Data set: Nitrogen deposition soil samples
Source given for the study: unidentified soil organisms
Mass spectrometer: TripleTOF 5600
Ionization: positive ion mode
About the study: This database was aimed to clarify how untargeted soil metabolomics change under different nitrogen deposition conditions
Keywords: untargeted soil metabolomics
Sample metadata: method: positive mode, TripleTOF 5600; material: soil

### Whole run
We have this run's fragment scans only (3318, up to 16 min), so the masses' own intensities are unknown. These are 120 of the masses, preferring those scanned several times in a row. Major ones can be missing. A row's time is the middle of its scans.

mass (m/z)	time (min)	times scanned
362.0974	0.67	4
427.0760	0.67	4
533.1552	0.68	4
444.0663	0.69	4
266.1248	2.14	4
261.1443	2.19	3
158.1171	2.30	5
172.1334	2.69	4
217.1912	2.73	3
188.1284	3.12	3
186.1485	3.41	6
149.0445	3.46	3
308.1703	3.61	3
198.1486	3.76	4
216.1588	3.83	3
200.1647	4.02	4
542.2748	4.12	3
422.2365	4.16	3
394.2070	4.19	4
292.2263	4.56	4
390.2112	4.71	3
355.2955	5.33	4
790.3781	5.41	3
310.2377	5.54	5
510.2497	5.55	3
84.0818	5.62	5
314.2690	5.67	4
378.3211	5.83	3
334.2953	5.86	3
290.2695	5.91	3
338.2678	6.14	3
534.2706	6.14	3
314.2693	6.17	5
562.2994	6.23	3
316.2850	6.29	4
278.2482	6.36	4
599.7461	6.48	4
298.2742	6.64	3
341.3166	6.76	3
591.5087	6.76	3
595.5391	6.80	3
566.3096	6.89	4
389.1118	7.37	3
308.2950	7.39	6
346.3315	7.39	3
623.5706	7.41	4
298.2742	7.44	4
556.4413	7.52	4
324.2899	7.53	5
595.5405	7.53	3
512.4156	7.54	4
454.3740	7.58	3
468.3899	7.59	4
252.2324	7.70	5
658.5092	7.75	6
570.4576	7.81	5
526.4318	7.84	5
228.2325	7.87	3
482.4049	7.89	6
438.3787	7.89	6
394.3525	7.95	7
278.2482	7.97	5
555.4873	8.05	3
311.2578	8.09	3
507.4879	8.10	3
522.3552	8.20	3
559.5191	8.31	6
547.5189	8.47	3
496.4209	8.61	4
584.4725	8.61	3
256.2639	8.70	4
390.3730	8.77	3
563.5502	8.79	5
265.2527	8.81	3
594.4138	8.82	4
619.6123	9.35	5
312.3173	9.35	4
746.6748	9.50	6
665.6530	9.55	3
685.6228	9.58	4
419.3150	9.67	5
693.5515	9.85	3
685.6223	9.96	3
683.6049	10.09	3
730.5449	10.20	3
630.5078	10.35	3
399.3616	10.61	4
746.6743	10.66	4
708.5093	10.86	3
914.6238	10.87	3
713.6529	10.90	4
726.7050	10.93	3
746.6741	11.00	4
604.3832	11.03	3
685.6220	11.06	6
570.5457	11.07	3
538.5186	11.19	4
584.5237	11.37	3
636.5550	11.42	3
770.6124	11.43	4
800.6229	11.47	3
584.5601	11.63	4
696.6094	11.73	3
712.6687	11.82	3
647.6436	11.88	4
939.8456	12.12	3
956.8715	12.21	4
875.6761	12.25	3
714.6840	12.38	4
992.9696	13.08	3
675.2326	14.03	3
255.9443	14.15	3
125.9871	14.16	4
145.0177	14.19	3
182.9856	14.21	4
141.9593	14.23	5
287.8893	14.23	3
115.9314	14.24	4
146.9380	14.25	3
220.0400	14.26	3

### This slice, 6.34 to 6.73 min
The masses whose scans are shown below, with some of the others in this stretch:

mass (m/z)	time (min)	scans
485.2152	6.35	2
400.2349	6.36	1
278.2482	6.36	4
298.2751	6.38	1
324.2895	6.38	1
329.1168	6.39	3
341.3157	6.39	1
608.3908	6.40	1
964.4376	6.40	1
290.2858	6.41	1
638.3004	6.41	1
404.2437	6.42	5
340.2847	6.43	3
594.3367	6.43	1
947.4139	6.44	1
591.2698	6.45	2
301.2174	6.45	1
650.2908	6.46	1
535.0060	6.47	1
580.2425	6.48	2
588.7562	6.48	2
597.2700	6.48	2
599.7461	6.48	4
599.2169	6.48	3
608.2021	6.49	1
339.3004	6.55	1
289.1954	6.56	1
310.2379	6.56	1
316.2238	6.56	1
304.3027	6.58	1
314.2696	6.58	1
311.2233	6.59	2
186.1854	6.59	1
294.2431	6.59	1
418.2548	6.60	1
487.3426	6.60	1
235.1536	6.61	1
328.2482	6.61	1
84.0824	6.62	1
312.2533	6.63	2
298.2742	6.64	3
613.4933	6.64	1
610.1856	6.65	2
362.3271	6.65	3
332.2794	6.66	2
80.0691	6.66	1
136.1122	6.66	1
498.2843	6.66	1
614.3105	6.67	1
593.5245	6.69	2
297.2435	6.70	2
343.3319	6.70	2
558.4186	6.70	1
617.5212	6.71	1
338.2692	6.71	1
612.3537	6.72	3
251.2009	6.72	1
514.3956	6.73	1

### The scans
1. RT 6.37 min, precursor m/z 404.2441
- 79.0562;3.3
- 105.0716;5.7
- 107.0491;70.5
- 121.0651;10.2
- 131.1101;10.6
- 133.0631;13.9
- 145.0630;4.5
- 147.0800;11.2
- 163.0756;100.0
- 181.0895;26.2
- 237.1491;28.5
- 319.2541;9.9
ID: The ion is C23H34NO5+.
Peaks: 237.1491 C14H21O3+ (C9H13NO2 lost); 163.0756 C10H11O2+; 147.0800 C10H11O+; 121.0651 C8H9O+; 107.0491 C7H7O+; 105.0716 C8H9+

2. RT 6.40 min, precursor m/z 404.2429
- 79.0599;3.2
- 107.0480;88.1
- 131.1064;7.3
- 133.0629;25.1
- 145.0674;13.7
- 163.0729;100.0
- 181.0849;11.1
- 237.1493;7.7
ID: The ion is C23H34NO5+. A better scan would help confirm this. Much of the strong signal is not assigned to this ion.

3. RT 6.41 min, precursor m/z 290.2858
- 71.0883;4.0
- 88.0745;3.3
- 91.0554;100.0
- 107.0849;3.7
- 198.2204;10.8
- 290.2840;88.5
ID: [M]+ of C20H36N; probably benzyl-dimethyl-undecylazanium, CCCCCCCCCCC[N+](C)(C)Cc1ccccc1 or a near isomer. Likely class: Benzene and substituted derivatives.
Peaks: 290.2840 precursor; 198.2204 C13H28N+ (C7H8 lost); 91.0554 C7H7+ (C13H29N lost)

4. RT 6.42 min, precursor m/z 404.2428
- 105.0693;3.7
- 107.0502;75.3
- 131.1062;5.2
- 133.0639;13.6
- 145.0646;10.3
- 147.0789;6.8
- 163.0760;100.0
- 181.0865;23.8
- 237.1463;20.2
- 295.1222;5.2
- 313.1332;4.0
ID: The ion is C23H34NO5+.
Peaks: 181.0865 C10H13O3+; 163.0760 C10H11O2+; 145.0646 C10H9O+; 133.0639 C9H9O+; 131.1062 C7H15O2+; 107.0502 C7H7O+

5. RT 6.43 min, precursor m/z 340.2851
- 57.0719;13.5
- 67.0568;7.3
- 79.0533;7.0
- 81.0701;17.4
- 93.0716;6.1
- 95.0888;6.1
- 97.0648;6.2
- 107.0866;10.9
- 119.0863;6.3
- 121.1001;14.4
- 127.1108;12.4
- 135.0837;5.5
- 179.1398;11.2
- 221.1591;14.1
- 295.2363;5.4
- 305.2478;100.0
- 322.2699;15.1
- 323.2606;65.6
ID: Ion C20H38NO3+, likely [M+NH4]+ of C20H34O3; structure open.
Ranked candidates for C20H34O3 [M+NH4]+: CCCCCCc1ccc(CCCCCCCCCC(=O)O)o1 (in silico) 0.05; 9-(5-hexyl-3-methylfuran-2-yl)nonanoic acid, CCCCCCc1cc(C)c(CCCCCCCCC(=O)O)o1 0.03; 9-(5-heptylfuran-2-yl)nonanoic acid, CCCCCCCc1ccc(CCCCCCCCC(=O)O)o1 0.03; not listed 0.89
Peaks: 323.2606 C20H35O3+ (NH3 lost); 305.2478 C20H33O2+ (H2O + NH3 lost); 127.1108 C8H15O+; 121.1001 C9H13+; 119.0863 C9H11+; 107.0866 C8H11+; 97.0648 C6H9O+; 81.0701 C6H9+; 79.0533 C6H7+

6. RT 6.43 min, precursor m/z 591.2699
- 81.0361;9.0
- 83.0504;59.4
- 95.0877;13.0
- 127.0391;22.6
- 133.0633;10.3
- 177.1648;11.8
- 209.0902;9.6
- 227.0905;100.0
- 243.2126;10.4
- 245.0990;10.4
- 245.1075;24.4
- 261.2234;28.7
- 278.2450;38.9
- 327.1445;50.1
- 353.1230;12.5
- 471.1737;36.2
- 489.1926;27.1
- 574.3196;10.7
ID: By mass alone: 83.0504 C5H7O+.

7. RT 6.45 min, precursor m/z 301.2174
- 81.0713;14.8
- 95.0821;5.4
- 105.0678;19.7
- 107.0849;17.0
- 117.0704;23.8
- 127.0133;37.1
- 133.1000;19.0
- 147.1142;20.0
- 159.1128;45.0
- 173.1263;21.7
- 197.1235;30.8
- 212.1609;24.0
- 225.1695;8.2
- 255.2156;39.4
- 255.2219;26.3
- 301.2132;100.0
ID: By mass alone: 117.0704 C9H9+, 81.0713 C6H9+.

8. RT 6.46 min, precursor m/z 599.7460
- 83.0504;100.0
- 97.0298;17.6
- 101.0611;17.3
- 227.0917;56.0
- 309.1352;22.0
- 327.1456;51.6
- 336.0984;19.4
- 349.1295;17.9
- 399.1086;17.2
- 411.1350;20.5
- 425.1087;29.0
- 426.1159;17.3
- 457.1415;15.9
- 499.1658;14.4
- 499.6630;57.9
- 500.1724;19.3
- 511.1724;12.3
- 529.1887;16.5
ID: By mass alone: 101.0611 C5H9O2+, 97.0298 C5H5O2+, 83.0504 C5H7O+.

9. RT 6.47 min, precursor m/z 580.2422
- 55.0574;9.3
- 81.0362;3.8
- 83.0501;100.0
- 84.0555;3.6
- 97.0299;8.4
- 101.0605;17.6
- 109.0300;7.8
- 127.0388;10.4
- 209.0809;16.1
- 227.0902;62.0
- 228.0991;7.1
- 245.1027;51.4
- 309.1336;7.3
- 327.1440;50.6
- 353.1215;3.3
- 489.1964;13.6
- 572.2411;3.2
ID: By mass alone: 97.0299 C5H5O2+. Candidate ion formulas, none certain: C28H38NO12+ 0.15.

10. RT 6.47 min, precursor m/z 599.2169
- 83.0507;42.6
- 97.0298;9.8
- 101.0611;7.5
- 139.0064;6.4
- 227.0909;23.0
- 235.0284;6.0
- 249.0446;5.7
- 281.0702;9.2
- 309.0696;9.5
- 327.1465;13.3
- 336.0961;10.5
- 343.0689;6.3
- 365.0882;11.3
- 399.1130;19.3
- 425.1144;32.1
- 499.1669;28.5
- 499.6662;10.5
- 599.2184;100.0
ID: By mass alone: 101.0611 C5H9O2+, 97.0298 C5H5O2+, 83.0507 C5H7O+.

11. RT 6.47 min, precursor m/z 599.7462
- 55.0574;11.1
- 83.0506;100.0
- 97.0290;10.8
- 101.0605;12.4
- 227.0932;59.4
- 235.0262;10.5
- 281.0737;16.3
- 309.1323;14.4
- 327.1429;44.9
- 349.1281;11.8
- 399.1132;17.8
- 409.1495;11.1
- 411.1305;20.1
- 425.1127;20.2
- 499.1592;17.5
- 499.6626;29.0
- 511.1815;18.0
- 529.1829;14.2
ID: By mass alone: 83.0506 C5H7O+.

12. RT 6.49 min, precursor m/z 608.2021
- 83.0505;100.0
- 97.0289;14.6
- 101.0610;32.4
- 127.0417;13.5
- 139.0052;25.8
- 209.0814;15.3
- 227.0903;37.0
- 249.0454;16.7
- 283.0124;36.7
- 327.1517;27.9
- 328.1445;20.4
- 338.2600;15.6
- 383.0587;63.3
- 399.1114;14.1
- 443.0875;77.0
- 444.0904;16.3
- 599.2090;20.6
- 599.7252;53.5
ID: By mass alone: 101.0610 C5H9O2+, 83.0505 C5H7O+.

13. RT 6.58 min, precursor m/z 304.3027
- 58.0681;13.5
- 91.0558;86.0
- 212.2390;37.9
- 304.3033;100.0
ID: Candidate ion formulas, none certain: C21H38N+ 0.25.

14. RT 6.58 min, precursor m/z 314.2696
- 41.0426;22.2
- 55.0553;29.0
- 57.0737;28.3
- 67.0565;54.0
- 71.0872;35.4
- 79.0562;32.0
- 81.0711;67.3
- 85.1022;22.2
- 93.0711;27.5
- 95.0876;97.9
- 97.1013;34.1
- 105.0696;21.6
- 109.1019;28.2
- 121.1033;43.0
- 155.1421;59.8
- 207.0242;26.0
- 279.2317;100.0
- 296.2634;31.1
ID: The ion is C18H36NO3+.
Peaks: 279.2317 C18H31O2+ (H2O + NH3 lost); 155.1421 C10H19O+ (C8H17NO2 lost); 109.1019 C8H13+; 105.0696 C8H9+; 97.1013 C7H13+; 93.0711 C7H9+; 85.1022 C6H13+; 81.0711 C6H9+; 71.0872 C5H11+; 55.0553 C4H7+

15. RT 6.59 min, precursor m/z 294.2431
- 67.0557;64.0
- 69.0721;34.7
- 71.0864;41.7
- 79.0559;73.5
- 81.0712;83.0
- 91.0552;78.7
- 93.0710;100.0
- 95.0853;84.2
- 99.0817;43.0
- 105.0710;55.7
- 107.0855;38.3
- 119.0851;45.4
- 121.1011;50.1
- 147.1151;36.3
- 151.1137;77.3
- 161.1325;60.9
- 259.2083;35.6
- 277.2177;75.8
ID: The ion is C18H32NO2+.
Peaks: 277.2177 C18H29O2+ (NH3 lost); 259.2083 C18H27O+ (H2O + NH3 lost); 161.1325 C12H17+ (C6H15NO2 lost); 121.1011 C9H13+ (C9H19NO2 lost); 119.0851 C9H11+ (C9H21NO2 lost); 107.0855 C8H11+ (C10H21NO2 lost); 105.0710 C8H9+ (C10H23NO2 lost); 99.0817 C6H11O+ (C12H21NO lost); 95.0853 C7H11+ (C11H21NO2 lost); 93.0710 C7H9+; 91.0552 C7H7+; 81.0712 C6H9+; 79.0559 C6H7+; 71.0864 C5H11+; 67.0557 C5H7+

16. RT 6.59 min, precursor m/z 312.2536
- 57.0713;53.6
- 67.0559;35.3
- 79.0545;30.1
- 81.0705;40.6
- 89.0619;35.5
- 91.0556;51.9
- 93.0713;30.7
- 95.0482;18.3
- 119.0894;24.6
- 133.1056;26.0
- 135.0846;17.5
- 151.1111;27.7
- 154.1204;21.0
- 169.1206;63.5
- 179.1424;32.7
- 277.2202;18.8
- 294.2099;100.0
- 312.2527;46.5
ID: Ion formula probably C18H34NO3+. A better scan would help confirm this.
Peaks: 312.2527 precursor; 179.1424 C12H19O+ (C6H15NO2 lost); 151.1111 C10H15O+ (C8H19NO2 lost); 95.0482 C6H7O+; 93.0713 C7H9+; 91.0556 C7H7+; 81.0705 C6H9+; 79.0545 C6H7+; 67.0559 C5H7+; 57.0713 C4H9+

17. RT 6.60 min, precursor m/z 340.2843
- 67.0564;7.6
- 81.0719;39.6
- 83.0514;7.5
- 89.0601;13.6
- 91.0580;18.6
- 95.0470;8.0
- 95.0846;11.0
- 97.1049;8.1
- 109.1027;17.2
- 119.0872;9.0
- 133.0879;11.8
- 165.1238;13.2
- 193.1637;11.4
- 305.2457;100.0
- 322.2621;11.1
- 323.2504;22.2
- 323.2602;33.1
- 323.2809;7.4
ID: Ion C20H38NO3+, likely [M+NH4]+ of C20H34O3; structure open. A better scan would help confirm this.
Ranked candidates for C20H34O3 [M+NH4]+: 9-(5-heptylfuran-2-yl)nonanoic acid, CCCCCCCc1ccc(CCCCCCCCC(=O)O)o1 0.08; 9-(5-hexyl-3-methylfuran-2-yl)nonanoic acid, CCCCCCc1cc(C)c(CCCCCCCCC(=O)O)o1 0.05; not listed 0.87
Peaks: 323.2602 C20H35O3+ (NH3 lost); 305.2457 C20H33O2+ (H2O + NH3 lost); 119.0872 C9H11+; 109.1027 C8H13+; 95.0846 C7H11+

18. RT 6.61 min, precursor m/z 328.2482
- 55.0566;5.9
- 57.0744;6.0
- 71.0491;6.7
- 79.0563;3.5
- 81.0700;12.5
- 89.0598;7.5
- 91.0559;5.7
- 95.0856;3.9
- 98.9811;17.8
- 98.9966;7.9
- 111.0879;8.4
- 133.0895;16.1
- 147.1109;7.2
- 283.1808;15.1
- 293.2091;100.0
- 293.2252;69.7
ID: The ion is C18H34NO4+. Another ion of the same compound would help confirm this.
Peaks: 293.2091 C18H29O3+ (H2O + NH3 lost); 91.0559 C7H7+; 81.0700 C6H9+; 71.0491 C4H7O+

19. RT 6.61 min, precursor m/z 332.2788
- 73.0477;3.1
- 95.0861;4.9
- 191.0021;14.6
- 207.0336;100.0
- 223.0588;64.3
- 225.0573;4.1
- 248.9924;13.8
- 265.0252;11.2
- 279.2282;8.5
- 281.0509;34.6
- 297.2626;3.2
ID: Reads as siloxane background ion.

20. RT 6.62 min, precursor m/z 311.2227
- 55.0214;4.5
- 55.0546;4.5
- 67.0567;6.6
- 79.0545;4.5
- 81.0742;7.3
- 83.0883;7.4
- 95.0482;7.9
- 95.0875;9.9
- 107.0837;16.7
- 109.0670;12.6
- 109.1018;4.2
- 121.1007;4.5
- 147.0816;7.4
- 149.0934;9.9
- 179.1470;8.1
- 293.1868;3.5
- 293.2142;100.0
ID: Ion C18H31O4+, likely [M+H]+ of C18H30O4; structure open.
Peaks: 293.2142 C18H29O3+ (H2O lost); 147.0816 C10H11O+; 121.1007 C9H13+ (C9H18O4 lost); 109.1018 C8H13+; 95.0482 C6H7O+; 79.0545 C6H7+; 55.0546 C4H7+

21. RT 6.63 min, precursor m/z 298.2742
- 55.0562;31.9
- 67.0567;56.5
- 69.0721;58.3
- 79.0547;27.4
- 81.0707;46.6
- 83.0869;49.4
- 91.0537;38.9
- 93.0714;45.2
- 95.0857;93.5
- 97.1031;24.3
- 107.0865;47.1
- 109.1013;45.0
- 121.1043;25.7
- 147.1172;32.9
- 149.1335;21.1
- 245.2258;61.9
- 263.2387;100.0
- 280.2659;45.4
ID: Ion C18H36NO2+, likely [M+H]+ of C18H35NO2; structure open. Likely class: Fatty Acyls.
Peaks: 280.2659 C18H34NO+ (H2O lost); 263.2387 C18H31O+ (H2O + NH3 lost); 245.2258 C18H29+ (2 H2O + NH3 lost); 149.1335 C11H17+; 147.1172 C11H15+; 109.1013 C8H13+ (C10H23NO2 lost); 107.0865 C8H11+; 95.0857 C7H11+; 93.0714 C7H9+; 91.0537 C7H7+; 83.0869 C6H11+; 81.0707 C6H9+; 79.0547 C6H7+

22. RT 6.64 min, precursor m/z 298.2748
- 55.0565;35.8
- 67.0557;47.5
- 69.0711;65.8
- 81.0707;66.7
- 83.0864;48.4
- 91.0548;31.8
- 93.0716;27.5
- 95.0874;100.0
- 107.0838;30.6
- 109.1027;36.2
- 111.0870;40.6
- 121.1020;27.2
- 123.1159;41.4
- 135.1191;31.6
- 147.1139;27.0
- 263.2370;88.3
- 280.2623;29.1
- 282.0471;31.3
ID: Ion C18H36NO2+, likely [M+H]+ of C18H35NO2; structure open. Likely class: Fatty Acyls.
Peaks: 280.2623 C18H34NO+ (H2O lost); 263.2370 C18H31O+ (H2O + NH3 lost); 123.1159 C9H15+ (C9H21NO2 lost); 121.1020 C9H13+; 109.1027 C8H13+ (C10H23NO2 lost); 93.0716 C7H9+; 91.0548 C7H7+; 83.0864 C6H11+; 81.0707 C6H9+; 69.0711 C5H9+; 67.0557 C5H7+

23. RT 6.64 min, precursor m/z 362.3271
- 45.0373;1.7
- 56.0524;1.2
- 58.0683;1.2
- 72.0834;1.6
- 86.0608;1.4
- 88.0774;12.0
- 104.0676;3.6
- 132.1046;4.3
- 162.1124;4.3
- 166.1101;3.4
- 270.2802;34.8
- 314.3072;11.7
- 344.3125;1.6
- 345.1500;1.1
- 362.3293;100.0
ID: The ion is C20H44NO4+. Likely class: Organonitrogen compounds.
Ranked candidates for C20H43NO4 [M+H]+: 3-[2,3-dihydroxypropyl(tetradecyl)amino]propane-1,2-diol, CCCCCCCCCCCCCCN(CC(O)CO)CC(O)CO 0.23; not listed 0.77
Peaks: 362.3293 precursor; 314.3072 C19H40NO2+ (CH4O2 lost); 270.2802 C17H36NO+ (C3H8O3 lost); 162.1124 C7H16NO3+; 88.0774 C4H10NO+; 86.0608 C4H8NO+

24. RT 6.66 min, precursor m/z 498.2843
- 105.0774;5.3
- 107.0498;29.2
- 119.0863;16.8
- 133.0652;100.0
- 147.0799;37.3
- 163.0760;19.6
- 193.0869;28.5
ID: Ion formula probably C29H40NO6+.
Peaks: 193.0869 C11H13O3+; 163.0760 C10H11O2+; 147.0799 C10H11O+; 133.0652 C9H9O+; 119.0863 C9H11+; 107.0498 C7H7O+

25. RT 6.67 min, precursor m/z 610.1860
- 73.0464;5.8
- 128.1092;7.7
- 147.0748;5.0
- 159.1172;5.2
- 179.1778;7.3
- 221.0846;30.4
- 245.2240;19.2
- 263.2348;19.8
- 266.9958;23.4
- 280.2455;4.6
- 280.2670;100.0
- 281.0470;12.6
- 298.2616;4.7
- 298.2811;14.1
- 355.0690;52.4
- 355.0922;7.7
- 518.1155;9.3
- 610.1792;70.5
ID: Reads as siloxane background ion.

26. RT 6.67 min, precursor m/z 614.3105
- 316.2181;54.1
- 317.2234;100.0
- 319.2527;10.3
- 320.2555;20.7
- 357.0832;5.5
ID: Candidate ion formulas, none certain: C30H49NO10P+ 0.19; C37H44NO7+ 0.14.

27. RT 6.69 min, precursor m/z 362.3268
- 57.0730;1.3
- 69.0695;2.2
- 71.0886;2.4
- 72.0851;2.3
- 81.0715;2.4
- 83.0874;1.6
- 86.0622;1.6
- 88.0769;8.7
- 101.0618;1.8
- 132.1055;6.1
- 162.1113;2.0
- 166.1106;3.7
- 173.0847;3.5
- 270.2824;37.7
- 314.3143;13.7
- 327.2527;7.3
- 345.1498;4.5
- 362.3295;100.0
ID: The ion is C20H44NO4+. A better scan would help confirm this.

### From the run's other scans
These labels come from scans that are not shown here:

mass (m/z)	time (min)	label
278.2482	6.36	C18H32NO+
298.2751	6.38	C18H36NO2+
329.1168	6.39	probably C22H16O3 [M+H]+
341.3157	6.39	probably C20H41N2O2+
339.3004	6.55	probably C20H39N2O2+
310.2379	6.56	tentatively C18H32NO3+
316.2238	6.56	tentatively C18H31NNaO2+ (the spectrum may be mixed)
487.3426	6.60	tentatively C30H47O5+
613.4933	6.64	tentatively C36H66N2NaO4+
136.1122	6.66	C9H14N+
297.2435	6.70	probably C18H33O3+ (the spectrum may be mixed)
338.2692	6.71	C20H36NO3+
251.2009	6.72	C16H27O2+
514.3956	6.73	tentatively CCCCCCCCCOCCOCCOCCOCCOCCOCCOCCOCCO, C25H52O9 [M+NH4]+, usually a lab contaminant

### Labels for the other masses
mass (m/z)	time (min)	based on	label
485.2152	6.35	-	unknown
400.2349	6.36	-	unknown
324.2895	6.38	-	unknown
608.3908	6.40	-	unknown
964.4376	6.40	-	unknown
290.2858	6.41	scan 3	likely benzyl-dimethyl-undecylazanium or an isomer, C20H36N [M]+, usually a lab contaminant
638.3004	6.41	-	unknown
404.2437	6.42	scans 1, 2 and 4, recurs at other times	C23H34NO5+ (perhaps background, or a peak's tail)
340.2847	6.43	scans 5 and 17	probably C20H34O3 [M+NH4]+
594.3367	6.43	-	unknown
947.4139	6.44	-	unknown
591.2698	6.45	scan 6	unknown
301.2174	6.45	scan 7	unknown
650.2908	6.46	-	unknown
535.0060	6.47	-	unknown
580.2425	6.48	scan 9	unknown
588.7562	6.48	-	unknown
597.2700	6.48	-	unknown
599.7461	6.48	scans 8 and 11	unknown
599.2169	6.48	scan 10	unknown
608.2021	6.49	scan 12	unknown
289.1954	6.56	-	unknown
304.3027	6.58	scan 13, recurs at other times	unknown (perhaps background, or a peak's tail)
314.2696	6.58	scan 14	C18H36NO3+
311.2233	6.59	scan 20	probably C18H30O4 [M+H]+
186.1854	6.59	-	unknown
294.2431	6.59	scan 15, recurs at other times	C18H32NO2+ (perhaps background, or a peak's tail)
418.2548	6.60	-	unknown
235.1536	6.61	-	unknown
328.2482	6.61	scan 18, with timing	probably [M+NH4]+ of the molecule that gives 311.2233 (C18H30O4)
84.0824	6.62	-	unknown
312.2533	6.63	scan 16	tentatively C18H34NO3+
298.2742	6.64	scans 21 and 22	probably C18H35NO2 [M+H]+
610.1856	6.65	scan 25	probably a siloxane background ion
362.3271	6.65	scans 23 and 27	C20H44NO4+
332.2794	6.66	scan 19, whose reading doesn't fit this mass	unknown
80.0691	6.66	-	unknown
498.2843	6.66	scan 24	tentatively C29H40NO6+
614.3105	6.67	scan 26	unknown
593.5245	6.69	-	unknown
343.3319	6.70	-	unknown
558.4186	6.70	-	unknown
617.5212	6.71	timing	probably [2M+Na]+ of the molecule that gives 298.2742 (C18H35NO2)
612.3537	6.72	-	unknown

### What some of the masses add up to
- At 6.59 min, 2 masses probably come from one molecule, C18H30O4: 311.2233 [M+H]+ and 328.2482 [M+NH4]+.
- At 6.64 min, 2 masses probably come from one molecule, C18H35NO2: 298.2742 [M+H]+ and 617.5212 [2M+Na]+.